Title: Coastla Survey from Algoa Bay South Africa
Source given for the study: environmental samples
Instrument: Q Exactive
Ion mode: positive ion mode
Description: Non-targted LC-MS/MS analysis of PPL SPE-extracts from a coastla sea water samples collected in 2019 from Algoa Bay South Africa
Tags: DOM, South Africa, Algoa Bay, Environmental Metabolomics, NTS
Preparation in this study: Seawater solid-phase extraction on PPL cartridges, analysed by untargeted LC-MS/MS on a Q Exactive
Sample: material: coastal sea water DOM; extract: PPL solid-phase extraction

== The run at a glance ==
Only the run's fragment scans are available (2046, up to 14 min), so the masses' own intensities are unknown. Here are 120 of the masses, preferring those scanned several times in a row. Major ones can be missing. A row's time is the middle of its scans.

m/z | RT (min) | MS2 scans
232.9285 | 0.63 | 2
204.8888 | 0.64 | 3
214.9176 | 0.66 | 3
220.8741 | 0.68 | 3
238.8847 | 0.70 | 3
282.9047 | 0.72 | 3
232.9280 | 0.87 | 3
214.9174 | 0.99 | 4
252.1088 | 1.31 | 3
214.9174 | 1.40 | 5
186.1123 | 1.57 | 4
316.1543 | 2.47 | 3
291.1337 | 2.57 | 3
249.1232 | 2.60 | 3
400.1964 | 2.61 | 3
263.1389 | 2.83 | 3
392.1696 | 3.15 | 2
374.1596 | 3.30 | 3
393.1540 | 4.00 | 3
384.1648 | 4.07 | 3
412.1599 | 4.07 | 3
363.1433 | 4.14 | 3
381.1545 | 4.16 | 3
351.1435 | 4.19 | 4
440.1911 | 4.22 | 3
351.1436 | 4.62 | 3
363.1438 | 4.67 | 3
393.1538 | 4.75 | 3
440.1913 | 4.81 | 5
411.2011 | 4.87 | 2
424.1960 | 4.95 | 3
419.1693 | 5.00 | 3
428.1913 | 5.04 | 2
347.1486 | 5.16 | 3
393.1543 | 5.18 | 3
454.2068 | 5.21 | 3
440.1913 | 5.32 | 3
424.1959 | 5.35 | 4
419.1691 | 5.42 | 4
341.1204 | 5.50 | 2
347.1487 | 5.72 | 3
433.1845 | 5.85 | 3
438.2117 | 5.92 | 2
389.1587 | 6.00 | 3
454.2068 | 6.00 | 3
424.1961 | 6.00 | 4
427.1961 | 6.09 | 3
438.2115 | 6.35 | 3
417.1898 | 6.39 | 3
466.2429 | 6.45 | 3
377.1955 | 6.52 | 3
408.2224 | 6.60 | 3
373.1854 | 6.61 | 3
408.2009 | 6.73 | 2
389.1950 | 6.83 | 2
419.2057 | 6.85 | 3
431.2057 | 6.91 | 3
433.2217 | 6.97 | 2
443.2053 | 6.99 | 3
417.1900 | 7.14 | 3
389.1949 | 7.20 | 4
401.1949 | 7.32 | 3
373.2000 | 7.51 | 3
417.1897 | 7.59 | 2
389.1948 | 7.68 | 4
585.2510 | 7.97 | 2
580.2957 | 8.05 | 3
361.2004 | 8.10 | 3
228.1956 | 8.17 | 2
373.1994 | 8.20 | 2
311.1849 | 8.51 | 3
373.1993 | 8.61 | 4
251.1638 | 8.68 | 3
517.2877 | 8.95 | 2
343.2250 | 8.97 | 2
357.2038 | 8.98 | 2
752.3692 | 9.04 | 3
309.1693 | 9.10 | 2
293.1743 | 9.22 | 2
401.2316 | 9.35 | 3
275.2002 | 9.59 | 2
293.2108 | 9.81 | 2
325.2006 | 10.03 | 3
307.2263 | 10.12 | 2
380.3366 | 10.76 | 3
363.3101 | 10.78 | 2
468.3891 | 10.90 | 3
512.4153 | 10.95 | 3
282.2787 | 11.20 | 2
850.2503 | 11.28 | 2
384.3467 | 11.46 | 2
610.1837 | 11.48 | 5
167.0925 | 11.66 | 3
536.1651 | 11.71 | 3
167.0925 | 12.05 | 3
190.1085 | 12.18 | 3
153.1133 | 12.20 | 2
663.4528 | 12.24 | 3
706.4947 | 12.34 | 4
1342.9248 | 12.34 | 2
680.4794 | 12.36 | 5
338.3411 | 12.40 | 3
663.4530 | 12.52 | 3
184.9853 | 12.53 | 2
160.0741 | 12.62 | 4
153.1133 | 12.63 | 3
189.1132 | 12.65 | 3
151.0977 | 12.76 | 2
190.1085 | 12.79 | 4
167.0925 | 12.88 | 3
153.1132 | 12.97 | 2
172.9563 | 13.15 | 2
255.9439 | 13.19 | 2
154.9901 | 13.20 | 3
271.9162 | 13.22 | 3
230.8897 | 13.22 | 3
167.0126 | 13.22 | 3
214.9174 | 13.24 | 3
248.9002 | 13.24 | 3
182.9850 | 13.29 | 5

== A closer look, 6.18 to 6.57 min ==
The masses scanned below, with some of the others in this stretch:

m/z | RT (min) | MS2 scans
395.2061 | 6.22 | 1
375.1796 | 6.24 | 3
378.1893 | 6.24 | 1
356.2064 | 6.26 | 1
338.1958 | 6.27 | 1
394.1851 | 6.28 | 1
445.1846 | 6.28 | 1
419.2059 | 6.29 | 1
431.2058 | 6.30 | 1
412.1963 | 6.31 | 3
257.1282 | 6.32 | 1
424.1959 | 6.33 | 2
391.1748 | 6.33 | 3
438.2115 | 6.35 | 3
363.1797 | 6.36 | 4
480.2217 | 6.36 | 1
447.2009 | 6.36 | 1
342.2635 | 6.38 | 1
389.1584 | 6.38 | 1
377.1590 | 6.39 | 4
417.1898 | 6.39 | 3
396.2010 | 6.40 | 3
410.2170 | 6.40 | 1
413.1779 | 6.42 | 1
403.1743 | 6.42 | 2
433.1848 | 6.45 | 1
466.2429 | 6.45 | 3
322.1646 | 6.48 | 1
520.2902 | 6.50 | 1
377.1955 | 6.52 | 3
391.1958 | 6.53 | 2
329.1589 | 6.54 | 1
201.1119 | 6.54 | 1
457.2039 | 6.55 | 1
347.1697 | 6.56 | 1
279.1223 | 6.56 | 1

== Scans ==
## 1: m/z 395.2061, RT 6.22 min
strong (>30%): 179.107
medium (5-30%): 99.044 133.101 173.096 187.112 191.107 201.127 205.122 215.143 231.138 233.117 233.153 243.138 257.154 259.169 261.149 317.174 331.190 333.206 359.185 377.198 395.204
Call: Ion C21H31O7+, likely [M+H]+ of C21H30O7; structure open.
Peak formulas, by exact mass: 99.044 = C5H7O2+; 133.101 = C10H13+; 173.096 = C12H13O+; 179.107 = C11H15O2+; 187.112 = C13H15O+; 191.107 = C12H15O2+; 201.127 = C14H17O+; 205.122 = C13H17O2+; 215.143 = C15H19O+; 231.138 = C15H19O2+; 233.117 = C14H17O3+; 233.153 = C15H21O2+; 243.138 = C16H19O2+; 257.154 = C17H21O2+; 259.169 = C17H23O2+; 261.149 = C16H21O3+; 331.190 = C20H27O4+ (CH2O2 + H2O lost); 359.185 = C21H27O5+ (2 H2O lost); 377.198 = C21H29O6+ (H2O lost); 395.204 = C21H31O7+ (precursor)

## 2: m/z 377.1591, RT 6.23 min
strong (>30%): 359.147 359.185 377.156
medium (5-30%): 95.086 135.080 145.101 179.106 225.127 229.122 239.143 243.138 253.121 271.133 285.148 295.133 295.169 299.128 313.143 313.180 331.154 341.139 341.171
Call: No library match. No formula scored well. Mass differences fit 2 H2O to 341.139, CH2O2 to 331.154, CH2O2 + H2O to 313.143. Low-mass fragments fit 145.101 C11H13+, 95.086 C7H11+.

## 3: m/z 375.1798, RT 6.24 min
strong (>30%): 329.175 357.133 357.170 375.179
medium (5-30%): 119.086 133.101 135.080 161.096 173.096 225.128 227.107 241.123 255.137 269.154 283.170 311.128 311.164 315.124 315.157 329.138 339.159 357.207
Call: Ion C21H27O6+, likely [M+H]+ of C21H26O6; structure open.
Peak formulas, by exact mass: 119.086 = C9H11+; 133.101 = C10H13+; 161.096 = C11H13O+; 173.096 = C12H13O+; 225.128 = C16H17O+; 227.107 = C15H15O2+; 241.123 = C16H17O2+; 269.154 = C18H21O2+; 283.170 = C19H23O2+ (C2H4O4 lost); 311.128 = C19H19O4+; 311.164 = C20H23O3+ (CH2O2 + H2O lost); 315.124 = C18H19O5+ (C3H8O lost); 329.138 = C19H21O5+ (C2H6O lost); 329.175 = C20H25O4+ (CH2O2 lost); 339.159 = C21H23O4+ (2 H2O lost); 357.170 = C21H25O5+ (H2O lost); 375.179 = C21H27O6+ (precursor)

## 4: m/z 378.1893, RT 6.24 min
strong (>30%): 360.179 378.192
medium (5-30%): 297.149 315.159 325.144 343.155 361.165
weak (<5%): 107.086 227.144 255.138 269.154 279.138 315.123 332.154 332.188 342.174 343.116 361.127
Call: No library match. No formula scored well. Mass differences fit NH3 to 361.165, H2O to 360.179.

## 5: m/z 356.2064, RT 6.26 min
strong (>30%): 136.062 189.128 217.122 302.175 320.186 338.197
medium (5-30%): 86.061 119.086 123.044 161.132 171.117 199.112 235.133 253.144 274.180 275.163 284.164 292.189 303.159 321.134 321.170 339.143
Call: The ion is C18H30NO6+.
Peak formulas, by exact mass: 86.061 = C4H8NO+; 119.086 = C9H11+; 123.044 = C7H7O2+; 161.132 = C12H17+; 171.117 = C13H15+; 189.128 = C13H17O+; 235.133 = C14H19O3+; 253.144 = C14H21O4+; 274.180 = C17H24NO2+; 284.164 = C18H22NO2+; 302.175 = C18H24NO3+ (3 H2O lost); 303.159 = C18H23O4+ (2 H2O + NH3 lost); 320.186 = C18H26NO4+ (2 H2O lost); 321.170 = C18H25O5+ (H2O + NH3 lost); 338.197 = C18H28NO5+ (H2O lost)

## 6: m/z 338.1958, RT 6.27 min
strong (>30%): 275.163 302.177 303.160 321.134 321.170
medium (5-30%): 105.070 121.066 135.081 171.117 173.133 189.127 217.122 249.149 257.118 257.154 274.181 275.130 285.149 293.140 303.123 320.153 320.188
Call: The ion is C18H28NO5+.
Peak formulas, by exact mass: 105.070 = C8H9+; 121.066 = C8H9O+; 171.117 = C13H15+; 173.133 = C13H17+; 189.127 = C13H17O+; 217.122 = C14H17O2+; 249.149 = C15H21O3+ (C3H7NO2 lost); 257.118 = C16H17O3+; 257.154 = C17H21O2+; 274.181 = C17H24NO2+ (CH2O2 + H2O lost); 285.149 = C18H21O3+ (2 H2O + NH3 lost); 293.140 = C16H21O5+ (C2H7N lost); 302.177 = C18H24NO3+ (2 H2O lost); 303.160 = C18H23O4+ (H2O + NH3 lost); 321.170 = C18H25O5+ (NH3 lost)

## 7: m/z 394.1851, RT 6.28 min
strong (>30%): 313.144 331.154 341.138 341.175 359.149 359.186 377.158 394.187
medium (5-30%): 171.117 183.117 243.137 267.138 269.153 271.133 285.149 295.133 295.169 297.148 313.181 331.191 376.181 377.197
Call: Ion C20H28NO7+, likely [M+NH4]+ of C20H24O7; structure open.
Peak formulas, by exact mass: 171.117 = C13H15+; 183.117 = C14H15+; 267.138 = C18H19O2+; 269.153 = C18H21O2+; 271.133 = C17H19O3+; 285.149 = C18H21O3+; 295.133 = C19H19O3+; 297.148 = C19H21O3+; 313.144 = C19H21O4+; 331.154 = C19H23O5+ (CH5NO2 lost); 341.138 = C20H21O5+ (2 H2O + NH3 lost); 359.149 = C20H23O6+ (H2O + NH3 lost); 394.187 = C20H28NO7+ (precursor)

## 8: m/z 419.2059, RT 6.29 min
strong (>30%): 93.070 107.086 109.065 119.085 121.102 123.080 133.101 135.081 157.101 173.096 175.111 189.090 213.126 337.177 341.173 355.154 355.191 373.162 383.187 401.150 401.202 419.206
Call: The ion is C23H31O7+. This ion alone may not settle the call.

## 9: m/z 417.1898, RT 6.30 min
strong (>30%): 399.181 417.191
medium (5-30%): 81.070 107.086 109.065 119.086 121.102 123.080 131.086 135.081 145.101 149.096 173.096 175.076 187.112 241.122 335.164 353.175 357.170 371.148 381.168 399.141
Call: Ion formula probably C23H29O7+.
Peak formulas, by exact mass: 81.070 = C6H9+; 107.086 = C8H11+; 109.065 = C7H9O+; 119.086 = C9H11+; 121.102 = C9H13+; 123.080 = C8H11O+; 131.086 = C10H11+; 145.101 = C11H13+; 149.096 = C10H13O+; 173.096 = C12H13O+; 175.076 = C11H11O2+; 187.112 = C13H15O+; 241.122 = C16H17O2+; 335.164 = C22H23O3+; 353.175 = C22H25O4+ (CH2O2 + H2O lost); 357.170 = C21H25O5+ (C2H4O2 lost); 399.181 = C23H27O6+ (H2O lost); 417.191 = C23H29O7+ (precursor)

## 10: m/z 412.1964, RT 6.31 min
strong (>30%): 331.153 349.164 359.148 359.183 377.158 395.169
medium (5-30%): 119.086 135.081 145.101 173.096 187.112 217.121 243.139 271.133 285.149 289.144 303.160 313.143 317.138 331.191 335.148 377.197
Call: Ion C20H30NO8+, likely [M+NH4]+ of C20H26O8; structure open.

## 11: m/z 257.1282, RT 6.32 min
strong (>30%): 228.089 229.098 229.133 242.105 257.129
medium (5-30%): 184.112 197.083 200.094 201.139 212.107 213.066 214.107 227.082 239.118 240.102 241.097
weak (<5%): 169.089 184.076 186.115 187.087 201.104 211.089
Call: The ion is C15H17N2O2+.
Peak formulas, by exact mass: 184.112 = C13H14N+ (C2H3NO2 lost); 187.087 = C11H11N2O+ (C4H6O lost); 200.094 = C12H12N2O+•; 201.139 = C13H17N2+ (C2O2 lost); 212.107 = C14H14NO+ (CH3NO lost); 213.066 = C12H9N2O2+ (C3H8 lost); 227.082 = C13H11N2O2+ (C2H6 lost); 228.089 = C13H12N2O2+•; 229.098 = C13H13N2O2+ (C2H4 lost); 229.133 = C14H17N2O+ (CO lost); 239.118 = C15H15N2O+ (H2O lost); 240.102 = C15H14NO2+ (NH3 lost); 241.097 = C14H13N2O2+ (CH4 lost); 242.105 = C14H14N2O2+•; 257.129 = C15H17N2O2+ (precursor)

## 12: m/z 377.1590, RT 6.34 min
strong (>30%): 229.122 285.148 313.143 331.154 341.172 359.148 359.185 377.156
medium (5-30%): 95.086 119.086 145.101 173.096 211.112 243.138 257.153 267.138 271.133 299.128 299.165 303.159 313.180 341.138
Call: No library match. No formula scored well. Mass differences fit CH2O2 to 331.154, CH2O2 + H2O to 313.143, C2H2O3 to 303.159. Low-mass fragments fit 173.096 C12H13O+, 145.101 C11H13+, 119.086 C9H11+, 95.086 C7H11+.

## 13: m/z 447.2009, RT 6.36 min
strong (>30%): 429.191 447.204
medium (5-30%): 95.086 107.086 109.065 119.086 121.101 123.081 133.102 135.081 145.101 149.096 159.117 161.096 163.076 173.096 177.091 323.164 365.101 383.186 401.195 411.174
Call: Ion C24H31O8+, likely [M+H]+ of C24H30O8; structure open.
Peak formulas, by exact mass: 95.086 = C7H11+; 107.086 = C8H11+; 109.065 = C7H9O+; 119.086 = C9H11+; 121.101 = C9H13+; 123.081 = C8H11O+; 133.102 = C10H13+; 145.101 = C11H13+; 149.096 = C10H13O+; 159.117 = C12H15+; 161.096 = C11H13O+; 163.076 = C10H11O2+; 173.096 = C12H13O+; 177.091 = C11H13O2+; 323.164 = C21H23O3+; 383.186 = C23H27O5+ (CH2O2 + H2O lost); 401.195 = C23H29O6+ (CH2O2 lost); 429.191 = C24H29O7+ (H2O lost); 447.204 = C24H31O8+ (precursor)

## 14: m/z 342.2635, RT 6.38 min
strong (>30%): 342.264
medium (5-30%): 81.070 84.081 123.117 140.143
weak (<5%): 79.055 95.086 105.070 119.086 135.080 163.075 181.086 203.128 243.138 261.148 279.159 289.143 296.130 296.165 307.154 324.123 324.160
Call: The ion is C19H36NO4+. Class: Fatty Acyls.
Peak formulas, by exact mass: 79.055 = C6H7+; 81.070 = C6H9+; 84.081 = C5H10N+; 95.086 = C7H11+; 105.070 = C8H9+; 119.086 = C9H11+; 123.117 = C9H15+; 140.143 = C9H18N+; 163.075 = C10H11O2+; 181.086 = C10H13O3+; 203.128 = C10H19O4+; 342.264 = C19H36NO4+ (precursor)

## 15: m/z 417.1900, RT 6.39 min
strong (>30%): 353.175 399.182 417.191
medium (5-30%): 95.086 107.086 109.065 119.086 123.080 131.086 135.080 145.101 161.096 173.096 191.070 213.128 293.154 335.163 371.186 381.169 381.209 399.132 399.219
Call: Ion C23H29O7+, likely [M+H]+ of C23H28O7; structure open.
Peak formulas, by exact mass: 95.086 = C7H11+; 107.086 = C8H11+; 109.065 = C7H9O+; 119.086 = C9H11+; 123.080 = C8H11O+; 131.086 = C10H11+; 145.101 = C11H13+; 161.096 = C11H13O+; 173.096 = C12H13O+; 191.070 = C11H11O3+; 213.128 = C15H17O+; 293.154 = C20H21O2+; 353.175 = C22H25O4+ (CH2O2 + H2O lost); 371.186 = C22H27O5+ (CH2O2 lost); 399.182 = C23H27O6+ (H2O lost); 417.191 = C23H29O7+ (precursor)

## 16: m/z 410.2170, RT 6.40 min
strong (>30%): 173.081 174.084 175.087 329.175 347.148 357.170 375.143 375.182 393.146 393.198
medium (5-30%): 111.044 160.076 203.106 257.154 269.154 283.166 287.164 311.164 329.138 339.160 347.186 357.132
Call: The ion is C21H32NO7+.
Peak formulas, by exact mass: 111.044 = C6H7O2+; 160.076 = C10H10NO+; 173.081 = C8H13O4+; 203.106 = C13H15O2+; 257.154 = C17H21O2+; 269.154 = C18H21O2+; 287.164 = C18H23O3+; 311.164 = C20H23O3+; 329.138 = C19H21O5+; 329.175 = C20H25O4+; 339.160 = C21H23O4+; 347.186 = C20H27O5+ (CH5NO2 lost); 357.170 = C21H25O5+ (2 H2O + NH3 lost); 375.182 = C21H27O6+ (H2O + NH3 lost)

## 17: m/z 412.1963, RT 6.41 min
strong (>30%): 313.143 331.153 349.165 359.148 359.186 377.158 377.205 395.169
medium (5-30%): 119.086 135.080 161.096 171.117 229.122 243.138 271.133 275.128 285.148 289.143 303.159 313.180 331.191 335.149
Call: Ion C20H30NO8+, likely [M+NH4]+ of C20H26O8; structure open.
Peak formulas, by exact mass: 119.086 = C9H11+; 161.096 = C11H13O+; 171.117 = C13H15+; 229.122 = C15H17O2+; 243.138 = C16H19O2+; 271.133 = C17H19O3+; 275.128 = C16H19O4+; 289.143 = C17H21O4+; 303.159 = C18H23O4+; 313.143 = C19H21O4+; 335.149 = C18H23O6+ (C2H7NO2 lost); 349.165 = C19H25O6+ (CH5NO2 lost)

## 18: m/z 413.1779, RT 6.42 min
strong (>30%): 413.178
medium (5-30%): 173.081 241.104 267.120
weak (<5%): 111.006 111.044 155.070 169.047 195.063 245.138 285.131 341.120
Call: Ion C18H30NaO9+, likely [M+Na]+ of C18H30O9; structure open.
Peak formulas, by exact mass: 155.070 = C8H11O3+; 169.047 = C6H10NaO4+; 173.081 = C8H13O4+; 195.063 = C8H12NaO4+; 241.104 = C10H18NaO5+; 267.120 = C12H20NaO5+; 285.131 = C12H22NaO6+; 413.178 = C18H30NaO9+ (precursor)

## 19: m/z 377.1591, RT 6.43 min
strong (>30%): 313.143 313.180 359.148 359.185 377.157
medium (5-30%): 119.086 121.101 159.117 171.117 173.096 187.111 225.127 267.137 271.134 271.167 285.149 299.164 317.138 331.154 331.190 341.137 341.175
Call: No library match. No formula scored well. Mass differences fit CH2O2 to 331.154, C2H4O2 to 317.138, CH2O2 + H2O to 313.143. Low-mass fragments fit 171.117 C13H15+, 159.117 C12H15+, 121.101 C9H13+, 119.086 C9H11+.

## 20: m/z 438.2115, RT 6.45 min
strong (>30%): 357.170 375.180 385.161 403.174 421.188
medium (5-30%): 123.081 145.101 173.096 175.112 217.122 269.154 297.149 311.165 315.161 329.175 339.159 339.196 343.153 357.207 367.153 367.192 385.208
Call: Ion C22H32NO8+, likely [M+NH4]+ of C22H28O8; structure open.
Peak formulas, by exact mass: 123.081 = C8H11O+; 145.101 = C11H13+; 173.096 = C12H13O+; 175.112 = C12H15O+; 217.122 = C14H17O2+; 269.154 = C18H21O2+; 297.149 = C19H21O3+; 311.165 = C20H23O3+; 329.175 = C20H25O4+; 339.159 = C21H23O4+; 357.170 = C21H25O5+; 375.180 = C21H27O6+ (CH5NO2 lost)

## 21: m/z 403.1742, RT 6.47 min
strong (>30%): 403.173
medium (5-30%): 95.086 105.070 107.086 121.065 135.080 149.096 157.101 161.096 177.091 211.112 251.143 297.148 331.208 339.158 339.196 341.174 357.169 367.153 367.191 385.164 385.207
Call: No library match. No formula scored well. Mass differences fit H2O to 385.164, CH2O2 to 357.169. Low-mass fragments fit 157.101 C12H13+, 149.096 C10H13O+, 121.065 C8H9O+, 107.086 C8H11+, 105.070 C8H9+, 95.086 C7H11+.

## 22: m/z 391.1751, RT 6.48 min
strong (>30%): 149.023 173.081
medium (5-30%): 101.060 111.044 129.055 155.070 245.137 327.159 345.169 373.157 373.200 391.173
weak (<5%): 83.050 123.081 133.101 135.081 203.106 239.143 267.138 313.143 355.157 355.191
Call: The ion is C21H27O7+.
Peak formulas, by exact mass: 83.050 = C5H7O+; 101.060 = C5H9O2+; 111.044 = C6H7O2+; 129.055 = C6H9O3+; 149.023 = C8H5O3+; 155.070 = C8H11O3+; 173.081 = C8H13O4+; 239.143 = C17H19O+; 327.159 = C20H23O4+ (CH2O2 + H2O lost); 345.169 = C20H25O5+ (CH2O2 lost); 391.173 = C21H27O7+ (precursor)

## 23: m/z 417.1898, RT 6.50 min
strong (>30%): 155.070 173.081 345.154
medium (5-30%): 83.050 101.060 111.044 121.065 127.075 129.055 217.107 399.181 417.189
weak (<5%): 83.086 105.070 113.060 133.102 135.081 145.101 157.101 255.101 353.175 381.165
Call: The ion is C23H29O7+.
Peak formulas, by exact mass: 83.050 = C5H7O+; 101.060 = C5H9O2+; 111.044 = C6H7O2+; 121.065 = C8H9O+; 127.075 = C7H11O2+; 129.055 = C6H9O3+; 155.070 = C8H11O3+; 173.081 = C8H13O4+; 217.107 = C10H17O5+; 399.181 = C23H27O6+ (H2O lost); 417.189 = C23H29O7+ (precursor)

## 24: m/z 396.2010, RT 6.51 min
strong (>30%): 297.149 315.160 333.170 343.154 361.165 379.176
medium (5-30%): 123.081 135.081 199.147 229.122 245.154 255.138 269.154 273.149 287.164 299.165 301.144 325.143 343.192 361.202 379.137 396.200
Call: Ion C20H30NO7+, likely [M+NH4]+ of C20H26O7; structure open.
Peak formulas, by exact mass: 123.081 = C8H11O+; 229.122 = C15H17O2+; 245.154 = C16H21O2+; 255.138 = C17H19O2+; 269.154 = C18H21O2+; 273.149 = C17H21O3+; 287.164 = C18H23O3+; 297.149 = C19H21O3+; 299.165 = C19H23O3+; 301.144 = C18H21O4+; 315.160 = C19H23O4+; 325.143 = C20H21O4+; 333.170 = C19H25O5+ (CH5NO2 lost); 343.154 = C20H23O5+ (2 H2O + NH3 lost); 361.165 = C20H25O6+ (H2O + NH3 lost); 379.176 = C20H27O7+ (NH3 lost); 396.200 = C20H30NO7+ (precursor)

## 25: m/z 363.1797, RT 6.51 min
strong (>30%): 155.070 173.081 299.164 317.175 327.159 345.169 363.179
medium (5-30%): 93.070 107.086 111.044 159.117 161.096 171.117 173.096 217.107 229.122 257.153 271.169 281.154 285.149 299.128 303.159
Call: The ion is C20H27O6+.
Peak formulas, by exact mass: 93.070 = C7H9+; 107.086 = C8H11+; 111.044 = C6H7O2+; 155.070 = C8H11O3+; 159.117 = C12H15+; 161.096 = C11H13O+; 171.117 = C13H15+; 173.081 = C8H13O4+; 173.096 = C12H13O+; 217.107 = C10H17O5+; 229.122 = C15H17O2+; 271.169 = C18H23O2+ (C2H4O4 lost); 281.154 = C19H21O2+; 285.149 = C18H21O3+ (C2H6O3 lost); 299.128 = C18H19O4+; 299.164 = C19H23O3+ (CH2O2 + H2O lost); 303.159 = C18H23O4+ (C2H4O2 lost); 317.175 = C19H25O4+ (CH2O2 lost); 327.159 = C20H23O4+ (2 H2O lost); 363.179 = C20H27O6+ (precursor)

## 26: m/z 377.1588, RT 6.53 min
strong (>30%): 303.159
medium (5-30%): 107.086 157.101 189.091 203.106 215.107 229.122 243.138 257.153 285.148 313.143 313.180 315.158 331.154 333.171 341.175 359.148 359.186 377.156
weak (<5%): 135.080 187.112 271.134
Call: The ion is C20H25O7+.
Peak formulas, by exact mass: 107.086 = C8H11+; 157.101 = C12H13+; 187.112 = C13H15O+; 189.091 = C12H13O2+; 203.106 = C13H15O2+; 215.107 = C14H15O2+; 229.122 = C15H17O2+; 243.138 = C16H19O2+; 257.153 = C17H21O2+; 271.134 = C17H19O3+; 285.148 = C18H21O3+ (C2H4O4 lost); 303.159 = C18H23O4+ (C2H2O3 lost); 313.143 = C19H21O4+ (CH2O2 + H2O lost); 331.154 = C19H23O5+ (CH2O2 lost); 333.171 = C19H25O5+ (CO2 lost); 377.156 = C20H25O7+ (precursor)

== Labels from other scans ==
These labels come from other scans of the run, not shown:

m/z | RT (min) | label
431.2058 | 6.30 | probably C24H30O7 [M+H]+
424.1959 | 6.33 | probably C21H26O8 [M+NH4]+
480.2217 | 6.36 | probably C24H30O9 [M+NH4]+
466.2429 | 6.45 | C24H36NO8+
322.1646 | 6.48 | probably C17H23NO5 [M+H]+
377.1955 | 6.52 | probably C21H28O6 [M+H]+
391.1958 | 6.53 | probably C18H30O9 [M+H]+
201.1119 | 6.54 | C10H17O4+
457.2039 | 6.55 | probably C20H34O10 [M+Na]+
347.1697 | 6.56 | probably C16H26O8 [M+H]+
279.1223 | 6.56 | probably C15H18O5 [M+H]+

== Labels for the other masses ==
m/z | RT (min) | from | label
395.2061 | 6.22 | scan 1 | probably C21H30O7 [M+H]+
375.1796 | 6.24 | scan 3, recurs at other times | probably C21H26O6 [M+H]+ (perhaps background, or a peak's tail)
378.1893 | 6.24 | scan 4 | unassigned
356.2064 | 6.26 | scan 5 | C18H30NO6+
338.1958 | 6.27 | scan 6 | C18H28NO5+
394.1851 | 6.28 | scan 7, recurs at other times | probably C20H24O7 [M+NH4]+ (perhaps background, or a peak's tail)
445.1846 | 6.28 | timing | probably [M+H-H2O]+ of the molecule that gives 480.2217 (C24H30O9)
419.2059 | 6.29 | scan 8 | probably C23H31O7+
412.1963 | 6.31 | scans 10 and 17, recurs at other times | probably C20H26O8 [M+NH4]+ (perhaps background, or a peak's tail)
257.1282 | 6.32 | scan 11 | C15H17N2O2+
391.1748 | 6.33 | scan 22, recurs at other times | C21H27O7+ (perhaps background, or a peak's tail)
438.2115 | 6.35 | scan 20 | probably C22H28O8 [M+NH4]+
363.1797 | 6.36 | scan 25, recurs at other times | C20H27O6+ (perhaps background, or a peak's tail)
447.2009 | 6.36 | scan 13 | probably C24H30O8 [M+H]+
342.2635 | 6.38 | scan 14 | C19H36NO4+
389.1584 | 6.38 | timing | probably [M+H-H2O]+ of the molecule that gives 424.1959 (C21H26O8)
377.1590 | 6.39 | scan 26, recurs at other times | C20H25O7+ (perhaps background, or a peak's tail)
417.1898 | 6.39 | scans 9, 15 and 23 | probably C23H28O7 [M+H]+
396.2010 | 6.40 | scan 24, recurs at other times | probably C20H26O7 [M+NH4]+ (perhaps background, or a peak's tail)
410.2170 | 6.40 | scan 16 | C21H32NO7+
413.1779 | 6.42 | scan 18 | probably C18H30O9 [M+Na]+
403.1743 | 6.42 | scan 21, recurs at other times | unassigned (perhaps background, or a peak's tail)
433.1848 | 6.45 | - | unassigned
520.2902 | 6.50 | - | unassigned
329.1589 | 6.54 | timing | probably [M+H-H2O]+ of the molecule that gives 347.1697 (C16H26O8)

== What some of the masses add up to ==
- At 6.33 min, 2 masses probably come from one molecule, C21H26O8: 424.1959 [M+NH4]+ and 389.1584 [M+H-H2O]+.
- At 6.36 min, 2 masses probably come from one molecule, C24H30O9: 480.2217 [M+NH4]+ and 445.1846 [M+H-H2O]+.
- At 6.56 min, 2 masses probably come from one molecule, C16H26O8: 347.1697 [M+H]+ and 329.1589 [M+H-H2O]+.